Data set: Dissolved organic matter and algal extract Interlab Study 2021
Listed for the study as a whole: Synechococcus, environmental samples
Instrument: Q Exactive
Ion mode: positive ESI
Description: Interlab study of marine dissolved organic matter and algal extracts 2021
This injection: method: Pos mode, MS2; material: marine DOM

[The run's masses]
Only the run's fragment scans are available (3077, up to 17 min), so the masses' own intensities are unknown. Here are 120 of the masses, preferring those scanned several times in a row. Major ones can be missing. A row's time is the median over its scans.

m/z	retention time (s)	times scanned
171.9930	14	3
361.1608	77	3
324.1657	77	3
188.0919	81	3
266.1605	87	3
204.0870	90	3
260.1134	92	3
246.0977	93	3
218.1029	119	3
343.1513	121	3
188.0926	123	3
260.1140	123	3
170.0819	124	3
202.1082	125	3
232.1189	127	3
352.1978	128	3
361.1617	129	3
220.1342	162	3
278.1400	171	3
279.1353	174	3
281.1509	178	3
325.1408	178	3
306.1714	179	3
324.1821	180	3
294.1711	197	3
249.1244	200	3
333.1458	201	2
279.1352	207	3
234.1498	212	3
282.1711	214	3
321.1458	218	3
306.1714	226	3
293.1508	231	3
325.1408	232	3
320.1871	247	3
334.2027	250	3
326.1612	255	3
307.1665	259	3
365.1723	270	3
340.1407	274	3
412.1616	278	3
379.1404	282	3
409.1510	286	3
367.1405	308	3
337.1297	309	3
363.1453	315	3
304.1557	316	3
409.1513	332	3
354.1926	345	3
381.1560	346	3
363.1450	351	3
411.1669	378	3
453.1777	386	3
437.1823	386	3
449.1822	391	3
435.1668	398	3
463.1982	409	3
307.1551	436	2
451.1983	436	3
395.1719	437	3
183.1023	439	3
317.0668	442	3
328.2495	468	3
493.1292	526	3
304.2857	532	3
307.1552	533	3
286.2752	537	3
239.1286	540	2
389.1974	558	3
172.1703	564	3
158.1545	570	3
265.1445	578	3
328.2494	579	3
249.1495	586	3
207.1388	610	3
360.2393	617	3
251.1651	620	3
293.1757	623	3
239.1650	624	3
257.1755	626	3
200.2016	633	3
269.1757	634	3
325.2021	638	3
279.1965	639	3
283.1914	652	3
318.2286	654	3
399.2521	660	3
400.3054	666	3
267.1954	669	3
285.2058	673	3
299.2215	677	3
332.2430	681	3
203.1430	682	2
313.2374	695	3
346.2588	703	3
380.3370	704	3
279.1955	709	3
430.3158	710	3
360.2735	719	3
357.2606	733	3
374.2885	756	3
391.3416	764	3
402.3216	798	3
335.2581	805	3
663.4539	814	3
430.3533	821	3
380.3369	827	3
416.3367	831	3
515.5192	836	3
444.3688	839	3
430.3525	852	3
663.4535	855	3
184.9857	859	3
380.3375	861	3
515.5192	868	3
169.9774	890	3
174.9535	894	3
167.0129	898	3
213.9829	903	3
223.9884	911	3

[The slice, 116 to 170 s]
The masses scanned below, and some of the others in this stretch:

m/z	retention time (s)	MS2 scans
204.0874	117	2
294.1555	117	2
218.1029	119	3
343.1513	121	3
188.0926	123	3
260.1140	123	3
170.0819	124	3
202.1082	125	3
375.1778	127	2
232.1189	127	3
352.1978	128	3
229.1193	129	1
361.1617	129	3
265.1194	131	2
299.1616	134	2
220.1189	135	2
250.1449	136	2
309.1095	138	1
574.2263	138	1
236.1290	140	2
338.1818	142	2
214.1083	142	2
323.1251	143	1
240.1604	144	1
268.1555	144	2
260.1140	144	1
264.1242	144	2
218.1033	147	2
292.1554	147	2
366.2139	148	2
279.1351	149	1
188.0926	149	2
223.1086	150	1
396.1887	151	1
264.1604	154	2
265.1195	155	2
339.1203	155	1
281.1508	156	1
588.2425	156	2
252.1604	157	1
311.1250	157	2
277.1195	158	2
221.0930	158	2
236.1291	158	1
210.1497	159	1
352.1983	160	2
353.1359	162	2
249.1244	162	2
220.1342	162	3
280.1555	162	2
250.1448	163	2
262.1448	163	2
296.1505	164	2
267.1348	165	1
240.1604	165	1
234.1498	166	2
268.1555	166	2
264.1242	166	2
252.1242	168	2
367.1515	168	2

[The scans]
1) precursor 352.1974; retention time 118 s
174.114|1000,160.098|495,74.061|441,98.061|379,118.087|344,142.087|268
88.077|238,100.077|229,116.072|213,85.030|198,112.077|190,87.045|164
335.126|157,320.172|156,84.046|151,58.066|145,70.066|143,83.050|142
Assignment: C15H30NO8+; most likely C15H29NO8 as [M+H]+. No structure assigned. Likely class: Organooxygen compounds.
Peaks:
- 58.066 C3H8N+
- 70.066 C4H8N+
- 74.061 C3H8NO+
- 83.050 C5H7O+
- 84.046 C4H6NO+
- 85.030 C4H5O2+
- 87.045 C4H7O2+
- 88.077 C4H10NO+
- 98.061 C5H8NO+
- 100.077 C5H10NO+
- 112.077 C6H10NO+
- 116.072 C5H10NO2+
- 118.087 C5H12NO2+
- 142.087 C7H12NO2+
- 160.098 C7H14NO3+
- 174.114 C8H16NO3+
- 320.172 C14H26NO7+ loss of CH4O

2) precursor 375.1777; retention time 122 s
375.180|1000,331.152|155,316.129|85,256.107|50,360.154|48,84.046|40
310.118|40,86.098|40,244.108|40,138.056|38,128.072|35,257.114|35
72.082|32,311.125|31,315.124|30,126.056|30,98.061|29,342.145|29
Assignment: C16H27N2O8+; most likely C16H26N2O8 as [M+H]+. No structure assigned.
Peaks:
- 72.082 C4H10N+
- 84.046 C4H6NO+
- 86.098 C5H12N+
- 98.061 C5H8NO+
- 126.056 C6H8NO2+
- 128.072 C6H10NO2+
- 138.056 C7H8NO2+
- 244.108 C10H16N2O5+•
- 256.107 C11H16N2O5+•
- 310.118 C14H18N2O6+•
- 311.125 C14H19N2O6+
- 316.129 C13H20N2O7+•
- 331.152 C14H23N2O7+ loss of C2H4O
- 342.145 C15H22N2O7+•
- 360.154 C15H24N2O8+•
- 375.180 C16H27N2O8+ precursor

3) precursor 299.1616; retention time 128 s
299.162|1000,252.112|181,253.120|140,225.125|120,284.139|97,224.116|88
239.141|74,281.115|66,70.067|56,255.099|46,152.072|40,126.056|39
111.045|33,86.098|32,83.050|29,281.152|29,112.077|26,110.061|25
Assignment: Ion formula probably C14H23N2O5+.
Peaks:
- 70.067 C4H8N+
- 83.050 C5H7O+
- 86.098 C5H12N+
- 110.061 C6H8NO+
- 111.045 C6H7O2+
- 112.077 C6H10NO+
- 126.056 C6H8NO2+
- 152.072 C8H10NO2+
- 225.125 C11H17N2O3+ loss of C3H6O2
- 239.141 C12H19N2O3+ loss of C2H4O2
- 252.112 C12H16N2O4+•
- 253.120 C12H17N2O4+ loss of C2H6O
- 255.099 C11H15N2O5+ loss of C3H8
- 281.152 C14H21N2O4+ loss of H2O
- 284.139 C13H20N2O5+•
- 299.162 C14H23N2O5+ precursor

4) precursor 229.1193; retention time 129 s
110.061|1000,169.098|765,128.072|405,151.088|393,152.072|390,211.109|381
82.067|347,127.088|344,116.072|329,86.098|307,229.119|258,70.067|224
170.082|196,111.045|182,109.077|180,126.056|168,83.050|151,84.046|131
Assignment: Composition C10H17N2O4+; not identified further.
Possible structures for C10H18N2O5 [M+H-H2O]+ (probability):
- CC(=O)NC1C(O)OC(C)C(O)C1NC(C)=O 0.05
- 2,4-diacetamido-2,4,6-trideoxy-altrose, CC(=O)NC1C(C)OC(O)C(NC(C)=O)C1O 0.05
- not listed 0.90
Peaks:
- 70.067 C4H8N+
- 82.067 C5H8N+
- 83.050 C5H7O+
- 84.046 C4H6NO+
- 86.098 C5H12N+
- 109.077 C6H9N2+
- 110.061 C6H8NO+
- 111.045 C6H7O2+
- 116.072 C5H10NO2+
- 126.056 C6H8NO2+
- 127.088 C6H11N2O+
- 128.072 C6H10NO2+
- 151.088 C8H11N2O+ loss of C2H6O3
- 152.072 C8H10NO2+ loss of C2H7NO2
- 169.098 C8H13N2O2+ loss of C2H4O2
- 170.082 C8H12NO3+ loss of C2H5NO
- 211.109 C10H15N2O3+ loss of H2O
- 229.119 C10H17N2O4+ precursor

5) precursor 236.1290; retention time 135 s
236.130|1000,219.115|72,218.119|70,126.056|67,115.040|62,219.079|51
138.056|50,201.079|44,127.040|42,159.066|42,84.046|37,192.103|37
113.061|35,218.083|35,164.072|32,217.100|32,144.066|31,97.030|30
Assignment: Composition C13H18NO3+; not identified further.
Peaks:
- 84.046 C4H6NO+
- 97.030 C5H5O2+
- 113.061 C6H9O2+
- 115.040 C5H7O3+
- 126.056 C6H8NO2+
- 127.040 C6H7O3+
- 138.056 C7H8NO2+ loss of C6H10O
- 144.066 C6H10NO3+ loss of C7H8
- 164.072 C9H10NO2+ loss of C4H8O
- 192.103 C11H14NO2+ loss of C2H4O
- 218.119 C13H16NO2+ loss of H2O
- 236.130 C13H18NO3+ precursor

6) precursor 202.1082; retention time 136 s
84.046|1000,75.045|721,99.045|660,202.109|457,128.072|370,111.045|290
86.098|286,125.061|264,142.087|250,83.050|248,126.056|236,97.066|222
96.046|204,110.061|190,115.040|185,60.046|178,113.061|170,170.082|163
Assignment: Composition C9H16NO4+; not identified further.
Peaks:
- 60.046 C2H6NO+
- 75.045 C3H7O2+
- 83.050 C5H7O+
- 84.046 C4H6NO+
- 86.098 C5H12N+
- 96.046 C5H6NO+
- 97.066 C6H9O+
- 99.045 C5H7O2+
- 110.061 C6H8NO+ loss of C3H8O3
- 111.045 C6H7O2+ loss of C3H9NO2
- 113.061 C6H9O2+ loss of C3H7NO2
- 115.040 C5H7O3+ loss of C4H9NO
- 125.061 C7H9O2+ loss of C2H7NO2
- 126.056 C6H8NO2+ loss of C3H8O2
- 128.072 C6H10NO2+ loss of C3H6O2
- 142.087 C7H12NO2+ loss of C2H4O2
- 170.082 C8H12NO3+ loss of CH4O
- 202.109 C9H16NO4+ precursor

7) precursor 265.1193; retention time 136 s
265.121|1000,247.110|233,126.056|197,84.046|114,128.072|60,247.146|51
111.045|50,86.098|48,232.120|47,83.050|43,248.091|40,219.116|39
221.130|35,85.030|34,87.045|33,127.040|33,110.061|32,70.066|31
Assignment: Composition C13H17N2O4+; not identified further.
Possible structures for C13H16N2O4 [M+H]+ (probability):
- 6-aminohexahydrofuro[3,2-b]furan-3-yl phenylcarbamate, NC1COC2C(OC(=O)Nc3ccccc3)COC12 0.06
- O=C(Nc1ccccc1)NC1COC2C(O)COC12 0.05
- not listed 0.89
Peaks:
- 70.066 C4H8N+
- 83.050 C5H7O+
- 84.046 C4H6NO+
- 85.030 C4H5O2+
- 86.098 C5H12N+
- 87.045 C4H7O2+
- 110.061 C6H8NO+
- 111.045 C6H7O2+
- 126.056 C6H8NO2+
- 127.040 C6H7O3+
- 128.072 C6H10NO2+
- 219.116 C12H15N2O2+ loss of CH2O2
- 221.130 C12H17N2O2+ loss of CO2
- 247.110 C13H15N2O3+ loss of H2O
- 265.121 C13H17N2O4+ precursor

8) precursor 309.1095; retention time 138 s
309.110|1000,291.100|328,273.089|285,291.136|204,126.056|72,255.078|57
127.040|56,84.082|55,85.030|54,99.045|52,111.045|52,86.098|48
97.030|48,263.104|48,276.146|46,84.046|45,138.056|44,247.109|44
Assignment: C14H17N2O6+; most likely C14H16N2O6 as [M+H]+. No structure assigned.
Peaks:
- 84.046 C4H6NO+
- 84.082 C5H10N+
- 85.030 C4H5O2+
- 86.098 C5H12N+
- 97.030 C5H5O2+
- 99.045 C5H7O2+
- 111.045 C6H7O2+
- 126.056 C6H8NO2+
- 127.040 C6H7O3+
- 138.056 C7H8NO2+
- 247.109 C13H15N2O3+ loss of CH2O3
- 255.078 C14H11N2O3+ loss of 3 H2O
- 263.104 C13H15N2O4+ loss of CH2O2
- 273.089 C14H13N2O4+ loss of 2 H2O
- 291.100 C14H15N2O5+ loss of H2O
- 309.110 C14H17N2O6+ precursor

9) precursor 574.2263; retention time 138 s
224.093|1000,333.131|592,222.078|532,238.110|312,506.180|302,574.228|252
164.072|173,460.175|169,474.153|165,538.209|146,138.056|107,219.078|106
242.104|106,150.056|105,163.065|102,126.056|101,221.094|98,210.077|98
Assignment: Precursor loses 2 H2O to 538.209. Tentative formulas, best first: C24H36N3O13+ 0.21. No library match.

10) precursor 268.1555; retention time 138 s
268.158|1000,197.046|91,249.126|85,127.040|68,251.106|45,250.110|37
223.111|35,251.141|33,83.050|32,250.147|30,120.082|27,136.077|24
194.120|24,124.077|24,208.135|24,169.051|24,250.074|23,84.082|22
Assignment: Ion formula probably C14H22NO4+.
Peaks:
- 83.050 C5H7O+
- 84.082 C5H10N+
- 120.082 C8H10N+
- 124.077 C7H10NO+
- 127.040 C6H7O3+
- 136.077 C8H10NO+
- 169.051 C8H9O4+ loss of C6H13N
- 194.120 C11H16NO2+ loss of C3H6O2
- 208.135 C12H18NO2+ loss of C2H4O2
- 250.147 C14H20NO3+ loss of H2O
- 268.158 C14H22NO4+ precursor

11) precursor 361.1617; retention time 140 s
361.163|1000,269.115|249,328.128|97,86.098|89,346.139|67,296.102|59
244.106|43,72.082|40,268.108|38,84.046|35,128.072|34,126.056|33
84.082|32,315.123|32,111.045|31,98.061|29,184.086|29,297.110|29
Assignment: C15H25N2O8+; most likely C15H24N2O8 as [M+H]+. No structure assigned.
Peaks:
- 72.082 C4H10N+
- 84.046 C4H6NO+
- 84.082 C5H10N+
- 86.098 C5H12N+
- 98.061 C5H8NO+
- 111.045 C6H7O2+
- 126.056 C6H8NO2+
- 128.072 C6H10NO2+
- 184.086 C8H12N2O3+•
- 244.106 C7H18NO8+
- 268.108 C12H16N2O5+•
- 269.115 C12H17N2O5+ loss of C3H8O3
- 296.102 C13H16N2O6+•
- 297.110 C13H17N2O6+
- 315.123 C13H19N2O7+ loss of C2H6O
- 328.128 C14H20N2O7+•
- 346.139 C14H22N2O8+•
- 361.163 C15H25N2O8+ precursor

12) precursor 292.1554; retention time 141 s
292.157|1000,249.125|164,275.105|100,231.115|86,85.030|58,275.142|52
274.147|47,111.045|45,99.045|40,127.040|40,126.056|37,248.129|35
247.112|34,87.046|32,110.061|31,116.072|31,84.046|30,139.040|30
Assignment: C16H22NO4+; most likely C16H21NO4 as [M+H]+. No structure assigned. A better scan would help confirm this.
Peaks:
- 84.046 C4H6NO+
- 85.030 C4H5O2+
- 87.046 C4H7O2+
- 99.045 C5H7O2+
- 110.061 C6H8NO+
- 111.045 C6H7O2+
- 116.072 C5H10NO2+
- 126.056 C6H8NO2+
- 127.040 C6H7O3+
- 139.040 C7H7O3+
- 274.147 C16H20NO3+ loss of H2O
- 292.157 C16H22NO4+ precursor

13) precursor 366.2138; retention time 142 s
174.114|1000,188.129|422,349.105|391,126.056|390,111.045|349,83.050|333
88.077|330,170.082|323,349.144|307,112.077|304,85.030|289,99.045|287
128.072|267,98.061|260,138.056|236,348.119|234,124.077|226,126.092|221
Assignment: Ion formula probably C16H32NO8+.
Peaks:
- 83.050 C5H7O+
- 85.030 C4H5O2+
- 88.077 C4H10NO+
- 98.061 C5H8NO+
- 99.045 C5H7O2+
- 111.045 C6H7O2+
- 112.077 C6H10NO+
- 124.077 C7H10NO+
- 126.056 C6H8NO2+
- 126.092 C7H12NO+
- 128.072 C6H10NO2+
- 138.056 C7H8NO2+
- 170.082 C8H12NO3+
- 174.114 C8H16NO3+
- 188.129 C9H18NO3+

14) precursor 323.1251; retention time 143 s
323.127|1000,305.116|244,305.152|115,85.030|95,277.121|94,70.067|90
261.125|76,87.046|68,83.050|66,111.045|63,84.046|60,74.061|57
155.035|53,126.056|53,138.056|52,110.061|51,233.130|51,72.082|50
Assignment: Ion formula probably C15H19N2O6+.
Peaks:
- 70.067 C4H8N+
- 72.082 C4H10N+
- 74.061 C3H8NO+
- 83.050 C5H7O+
- 84.046 C4H6NO+
- 85.030 C4H5O2+
- 87.046 C4H7O2+
- 110.061 C6H8NO+
- 111.045 C6H7O2+
- 126.056 C6H8NO2+
- 138.056 C7H8NO2+
- 155.035 C7H7O4+
- 233.130 C13H17N2O2+ loss of C2H2O4
- 261.125 C14H17N2O3+ loss of CH2O3
- 277.121 C14H17N2O4+ loss of CH2O2
- 305.116 C15H17N2O5+ loss of H2O
- 323.127 C15H19N2O6+ precursor

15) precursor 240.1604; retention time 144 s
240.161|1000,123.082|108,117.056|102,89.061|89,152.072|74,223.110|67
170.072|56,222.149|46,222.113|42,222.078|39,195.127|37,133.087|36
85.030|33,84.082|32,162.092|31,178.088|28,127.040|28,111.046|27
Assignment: C13H22NO3+; most likely C13H21NO3 as [M+H]+. No structure assigned.
Peaks:
- 84.082 C5H10N+
- 85.030 C4H5O2+
- 111.046 C6H7O2+
- 117.056 C5H9O3+
- 127.040 C6H7O3+
- 152.072 C8H10NO2+ loss of C5H12O
- 162.092 C10H12NO+
- 178.088 C10H12NO2+
- 195.127 C11H17NO2+•
- 240.161 C13H22NO3+ precursor

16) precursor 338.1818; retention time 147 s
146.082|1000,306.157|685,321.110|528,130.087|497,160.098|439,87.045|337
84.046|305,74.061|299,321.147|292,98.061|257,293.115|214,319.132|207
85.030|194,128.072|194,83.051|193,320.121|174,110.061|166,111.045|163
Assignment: C14H28NO8+; most likely C14H27NO8 as [M+H]+. No structure assigned.
Peaks:
- 74.061 C3H8NO+
- 83.051 C5H7O+
- 84.046 C4H6NO+
- 85.030 C4H5O2+
- 87.045 C4H7O2+
- 98.061 C5H8NO+
- 110.061 C6H8NO+
- 111.045 C6H7O2+
- 128.072 C6H10NO2+
- 130.087 C6H12NO2+
- 146.082 C6H12NO3+
- 160.098 C7H14NO3+
- 306.157 C13H24NO7+ loss of CH4O

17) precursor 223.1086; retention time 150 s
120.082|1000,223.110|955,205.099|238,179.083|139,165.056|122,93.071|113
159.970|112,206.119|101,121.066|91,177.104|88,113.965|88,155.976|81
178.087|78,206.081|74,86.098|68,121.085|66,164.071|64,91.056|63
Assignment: Composition C11H15N2O3+; not identified further. Likely class: Carboxylic acids and derivatives.
Peaks:
- 86.098 C5H12N+
- 91.056 C7H7+
- 93.071 C7H9+
- 120.082 C8H10N+
- 121.066 C8H9O+
- 164.071 C9H10NO2+ loss of C2H5NO
- 165.056 C9H9O3+ loss of C2H6N2
- 177.104 C10H13N2O+ loss of CH2O2
- 178.087 C10H12NO2+ loss of CH3NO
- 179.083 C9H11N2O2+ loss of C2H4O
- 205.099 C11H13N2O2+ loss of H2O
- 223.110 C11H15N2O3+ precursor

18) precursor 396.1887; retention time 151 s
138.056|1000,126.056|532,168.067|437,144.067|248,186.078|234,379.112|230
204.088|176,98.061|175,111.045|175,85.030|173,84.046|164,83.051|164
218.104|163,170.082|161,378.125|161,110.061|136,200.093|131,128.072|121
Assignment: [M+H]+ of C16H29NO10; a weak lead is COC1OC(C)C(OC2OC(CO)C(O)C(OC)C2NC(C)=O)C(O)C1O or something close to it. Likely class: Organooxygen compounds.
Peaks:
- 83.051 C5H7O+
- 84.046 C4H6NO+
- 85.030 C4H5O2+
- 98.061 C5H8NO+
- 110.061 C6H8NO+
- 111.045 C6H7O2+
- 126.056 C6H8NO2+
- 128.072 C6H10NO2+
- 138.056 C7H8NO2+
- 144.067 C6H10NO3+
- 168.067 C8H10NO3+
- 170.082 C8H12NO3+
- 186.078 C8H12NO4+
- 200.093 C9H14NO4+
- 204.088 C8H14NO5+
- 218.104 C9H16NO5+

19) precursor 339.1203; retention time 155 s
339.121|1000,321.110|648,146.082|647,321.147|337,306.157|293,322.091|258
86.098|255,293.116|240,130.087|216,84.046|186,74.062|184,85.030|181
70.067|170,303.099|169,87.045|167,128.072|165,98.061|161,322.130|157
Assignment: C15H19N2O7+; most likely C15H18N2O7 as [M+H]+. No structure assigned.
Possible structures for C15H18N2O7 [M+H]+ (probability):
- O=C(O)C1=CC(=CC=[N+]2CC(O)CCC2C(=O)[O-])CC(C(=O)O)N1 (in silico) 0.17
- not listed 0.83
Peaks:
- 70.067 C4H8N+
- 74.062 C3H8NO+
- 84.046 C4H6NO+
- 85.030 C4H5O2+
- 86.098 C5H12N+
- 87.045 C4H7O2+
- 98.061 C5H8NO+
- 128.072 C6H10NO2+
- 130.087 C6H12NO2+
- 146.082 C6H12NO3+
- 293.116 C14H17N2O5+ loss of CH2O2
- 303.099 C15H15N2O5+ loss of 2 H2O
- 321.110 C15H17N2O6+ loss of H2O
- 339.121 C15H19N2O7+ precursor

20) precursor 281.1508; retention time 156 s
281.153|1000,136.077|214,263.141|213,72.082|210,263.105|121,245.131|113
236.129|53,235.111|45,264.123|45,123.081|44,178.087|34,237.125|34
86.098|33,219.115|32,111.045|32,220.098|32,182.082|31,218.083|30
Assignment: Composition C14H21N2O4+; not identified further. Likely class: Carboxylic acids and derivatives.
Peaks:
- 72.082 C4H10N+
- 86.098 C5H12N+
- 111.045 C6H7O2+
- 136.077 C8H10NO+
- 178.087 C10H12NO2+
- 182.082 C9H12NO3+ loss of C5H9NO
- 218.083 C12H12NO3+
- 219.115 C12H15N2O2+ loss of C2H6O2
- 220.098 C12H14NO3+ loss of C2H7NO
- 235.111 C12H15N2O3+ loss of C2H6O
- 236.129 C13H18NO3+ loss of CH3NO
- 237.125 C12H17N2O3+ loss of C2H4O
- 245.131 C14H17N2O2+ loss of 2 H2O
- 263.141 C14H19N2O3+ loss of H2O
- 281.153 C14H21N2O4+ precursor

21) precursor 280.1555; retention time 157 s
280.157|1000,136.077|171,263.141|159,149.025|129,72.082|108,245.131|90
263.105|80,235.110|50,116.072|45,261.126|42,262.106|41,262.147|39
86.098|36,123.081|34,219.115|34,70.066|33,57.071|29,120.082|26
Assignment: Composition C15H22NO4+; not identified further.
Peaks:
- 57.071 C4H9+
- 70.066 C4H8N+
- 72.082 C4H10N+
- 86.098 C5H12N+
- 116.072 C5H10NO2+
- 120.082 C8H10N+
- 136.077 C8H10NO+
- 149.025 C8H5O3+
- 262.147 C15H20NO3+ loss of H2O
- 280.157 C15H22NO4+ precursor

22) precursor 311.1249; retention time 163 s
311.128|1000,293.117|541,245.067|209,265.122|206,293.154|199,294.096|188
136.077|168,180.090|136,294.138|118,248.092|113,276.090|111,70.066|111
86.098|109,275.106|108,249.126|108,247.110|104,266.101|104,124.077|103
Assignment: Composition C14H19N2O6+; not identified further.
Peaks:
- 70.066 C4H8N+
- 86.098 C5H12N+
- 124.077 C7H10NO+
- 136.077 C8H10NO+
- 180.090 C9H12N2O2+•
- 247.110 C13H15N2O3+ loss of CH2O2 + H2O
- 249.126 C13H17N2O3+ loss of CH2O3
- 265.122 C13H17N2O4+ loss of CH2O2
- 275.106 C14H15N2O4+ loss of 2 H2O
- 276.090 C14H14NO5+ loss of H2O + NH3
- 293.117 C14H17N2O5+ loss of H2O
- 311.128 C14H19N2O6+ precursor

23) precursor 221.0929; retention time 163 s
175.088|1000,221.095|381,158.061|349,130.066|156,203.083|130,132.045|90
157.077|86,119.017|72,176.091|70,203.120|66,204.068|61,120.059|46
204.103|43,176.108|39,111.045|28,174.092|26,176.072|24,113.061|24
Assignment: Composition C11H13N2O3+; not identified further.
Peaks:
- 130.066 C9H8N+ loss of C2H5NO3
- 132.045 C8H6NO+ loss of C3H7NO2
- 157.077 C10H9N2+ loss of CH2O2 + H2O
- 158.061 C10H8NO+ loss of CH5NO2
- 175.088 C10H11N2O+ loss of CH2O2
- 203.083 C11H11N2O2+ loss of H2O
- 204.068 C11H10NO3+ loss of NH3
- 221.095 C11H13N2O3+ precursor

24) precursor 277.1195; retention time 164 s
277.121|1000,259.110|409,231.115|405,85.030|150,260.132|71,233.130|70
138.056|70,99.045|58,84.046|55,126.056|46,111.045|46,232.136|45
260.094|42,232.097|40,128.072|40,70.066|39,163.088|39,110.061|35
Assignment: Composition C14H17N2O4+; not identified further.
Peaks:
- 70.066 C4H8N+
- 84.046 C4H6NO+
- 85.030 C4H5O2+
- 99.045 C5H7O2+
- 110.061 C6H8NO+
- 111.045 C6H7O2+
- 126.056 C6H8NO2+
- 128.072 C6H10NO2+
- 138.056 C7H8NO2+
- 163.088 C9H11N2O+
- 231.115 C13H15N2O2+ loss of CH2O2
- 233.130 C13H17N2O2+ loss of CO2
- 259.110 C14H15N2O3+ loss of H2O
- 260.094 C14H14NO4+ loss of NH3
- 277.121 C14H17N2O4+ precursor

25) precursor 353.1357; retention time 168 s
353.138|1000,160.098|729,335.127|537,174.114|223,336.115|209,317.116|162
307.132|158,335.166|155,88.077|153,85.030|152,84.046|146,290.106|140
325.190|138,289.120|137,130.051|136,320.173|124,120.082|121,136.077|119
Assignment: Composition C16H21N2O7+; not identified further.
Peaks:
- 84.046 C4H6NO+
- 85.030 C4H5O2+
- 88.077 C4H10NO+
- 120.082 C8H10N+
- 130.051 C5H8NO3+
- 136.077 C8H10NO+
- 160.098 C7H14NO3+
- 174.114 C8H16NO3+
- 289.120 C15H17N2O4+ loss of CH2O2 + H2O
- 290.106 C15H16NO5+ loss of CH5NO2
- 307.132 C15H19N2O5+ loss of CH2O2
- 317.116 C16H17N2O5+ loss of 2 H2O
- 335.127 C16H19N2O6+ loss of H2O
- 353.138 C16H21N2O7+ precursor

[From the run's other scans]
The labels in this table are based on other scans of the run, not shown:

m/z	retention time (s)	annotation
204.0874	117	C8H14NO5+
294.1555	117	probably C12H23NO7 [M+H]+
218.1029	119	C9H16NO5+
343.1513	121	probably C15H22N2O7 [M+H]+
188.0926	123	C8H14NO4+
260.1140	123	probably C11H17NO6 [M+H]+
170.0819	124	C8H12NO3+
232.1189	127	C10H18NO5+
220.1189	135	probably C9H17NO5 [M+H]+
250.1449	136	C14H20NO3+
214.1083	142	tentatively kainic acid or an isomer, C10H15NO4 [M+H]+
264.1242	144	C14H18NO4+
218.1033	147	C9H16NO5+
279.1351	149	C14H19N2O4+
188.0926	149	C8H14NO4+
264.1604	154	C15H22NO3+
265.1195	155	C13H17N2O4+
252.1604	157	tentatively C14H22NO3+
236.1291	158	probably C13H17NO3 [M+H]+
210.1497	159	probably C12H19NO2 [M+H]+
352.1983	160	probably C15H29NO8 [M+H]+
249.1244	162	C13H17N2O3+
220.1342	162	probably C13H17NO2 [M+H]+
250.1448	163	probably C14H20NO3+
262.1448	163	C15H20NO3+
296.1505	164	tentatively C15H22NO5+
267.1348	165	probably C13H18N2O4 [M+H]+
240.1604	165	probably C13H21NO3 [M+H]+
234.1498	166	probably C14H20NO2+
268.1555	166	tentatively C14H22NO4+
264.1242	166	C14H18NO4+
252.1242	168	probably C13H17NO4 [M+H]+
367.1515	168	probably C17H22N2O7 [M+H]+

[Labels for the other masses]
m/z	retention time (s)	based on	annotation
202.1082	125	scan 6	C9H16NO4+
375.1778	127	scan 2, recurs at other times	probably C16H26N2O8 [M+H]+ (perhaps background, or a peak's tail)
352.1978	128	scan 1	probably C15H29NO8 [M+H]+
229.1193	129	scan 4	C10H17N2O4+
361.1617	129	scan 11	probably C15H24N2O8 [M+H]+
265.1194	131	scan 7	C13H17N2O4+
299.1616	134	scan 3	tentatively C14H23N2O5+
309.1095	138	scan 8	probably C14H16N2O6 [M+H]+
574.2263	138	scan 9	unlabelled
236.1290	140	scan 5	C13H18NO3+
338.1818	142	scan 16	probably C14H27NO8 [M+H]+
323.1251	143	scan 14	tentatively C15H19N2O6+
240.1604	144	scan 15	probably C13H21NO3 [M+H]+
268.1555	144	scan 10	tentatively C14H22NO4+
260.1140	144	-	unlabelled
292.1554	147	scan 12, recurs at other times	probably C16H21NO4 [M+H]+ (perhaps background, or a peak's tail)
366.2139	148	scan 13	tentatively C16H32NO8+
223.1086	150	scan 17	C11H15N2O3+
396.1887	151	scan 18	tentatively COC1OC(C)C(OC2OC(CO)C(O)C(OC)C2NC(C)=O)C(O)C1O or an isomer, C16H29NO10 [M+H]+
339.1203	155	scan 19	probably C15H18N2O7 [M+H]+
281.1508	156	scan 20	C14H21N2O4+
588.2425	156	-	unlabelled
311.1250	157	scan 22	C14H19N2O6+
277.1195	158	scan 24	C14H17N2O4+
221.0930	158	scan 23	C11H13N2O3+
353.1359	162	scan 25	C16H21N2O7+
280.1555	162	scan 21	C15H22NO4+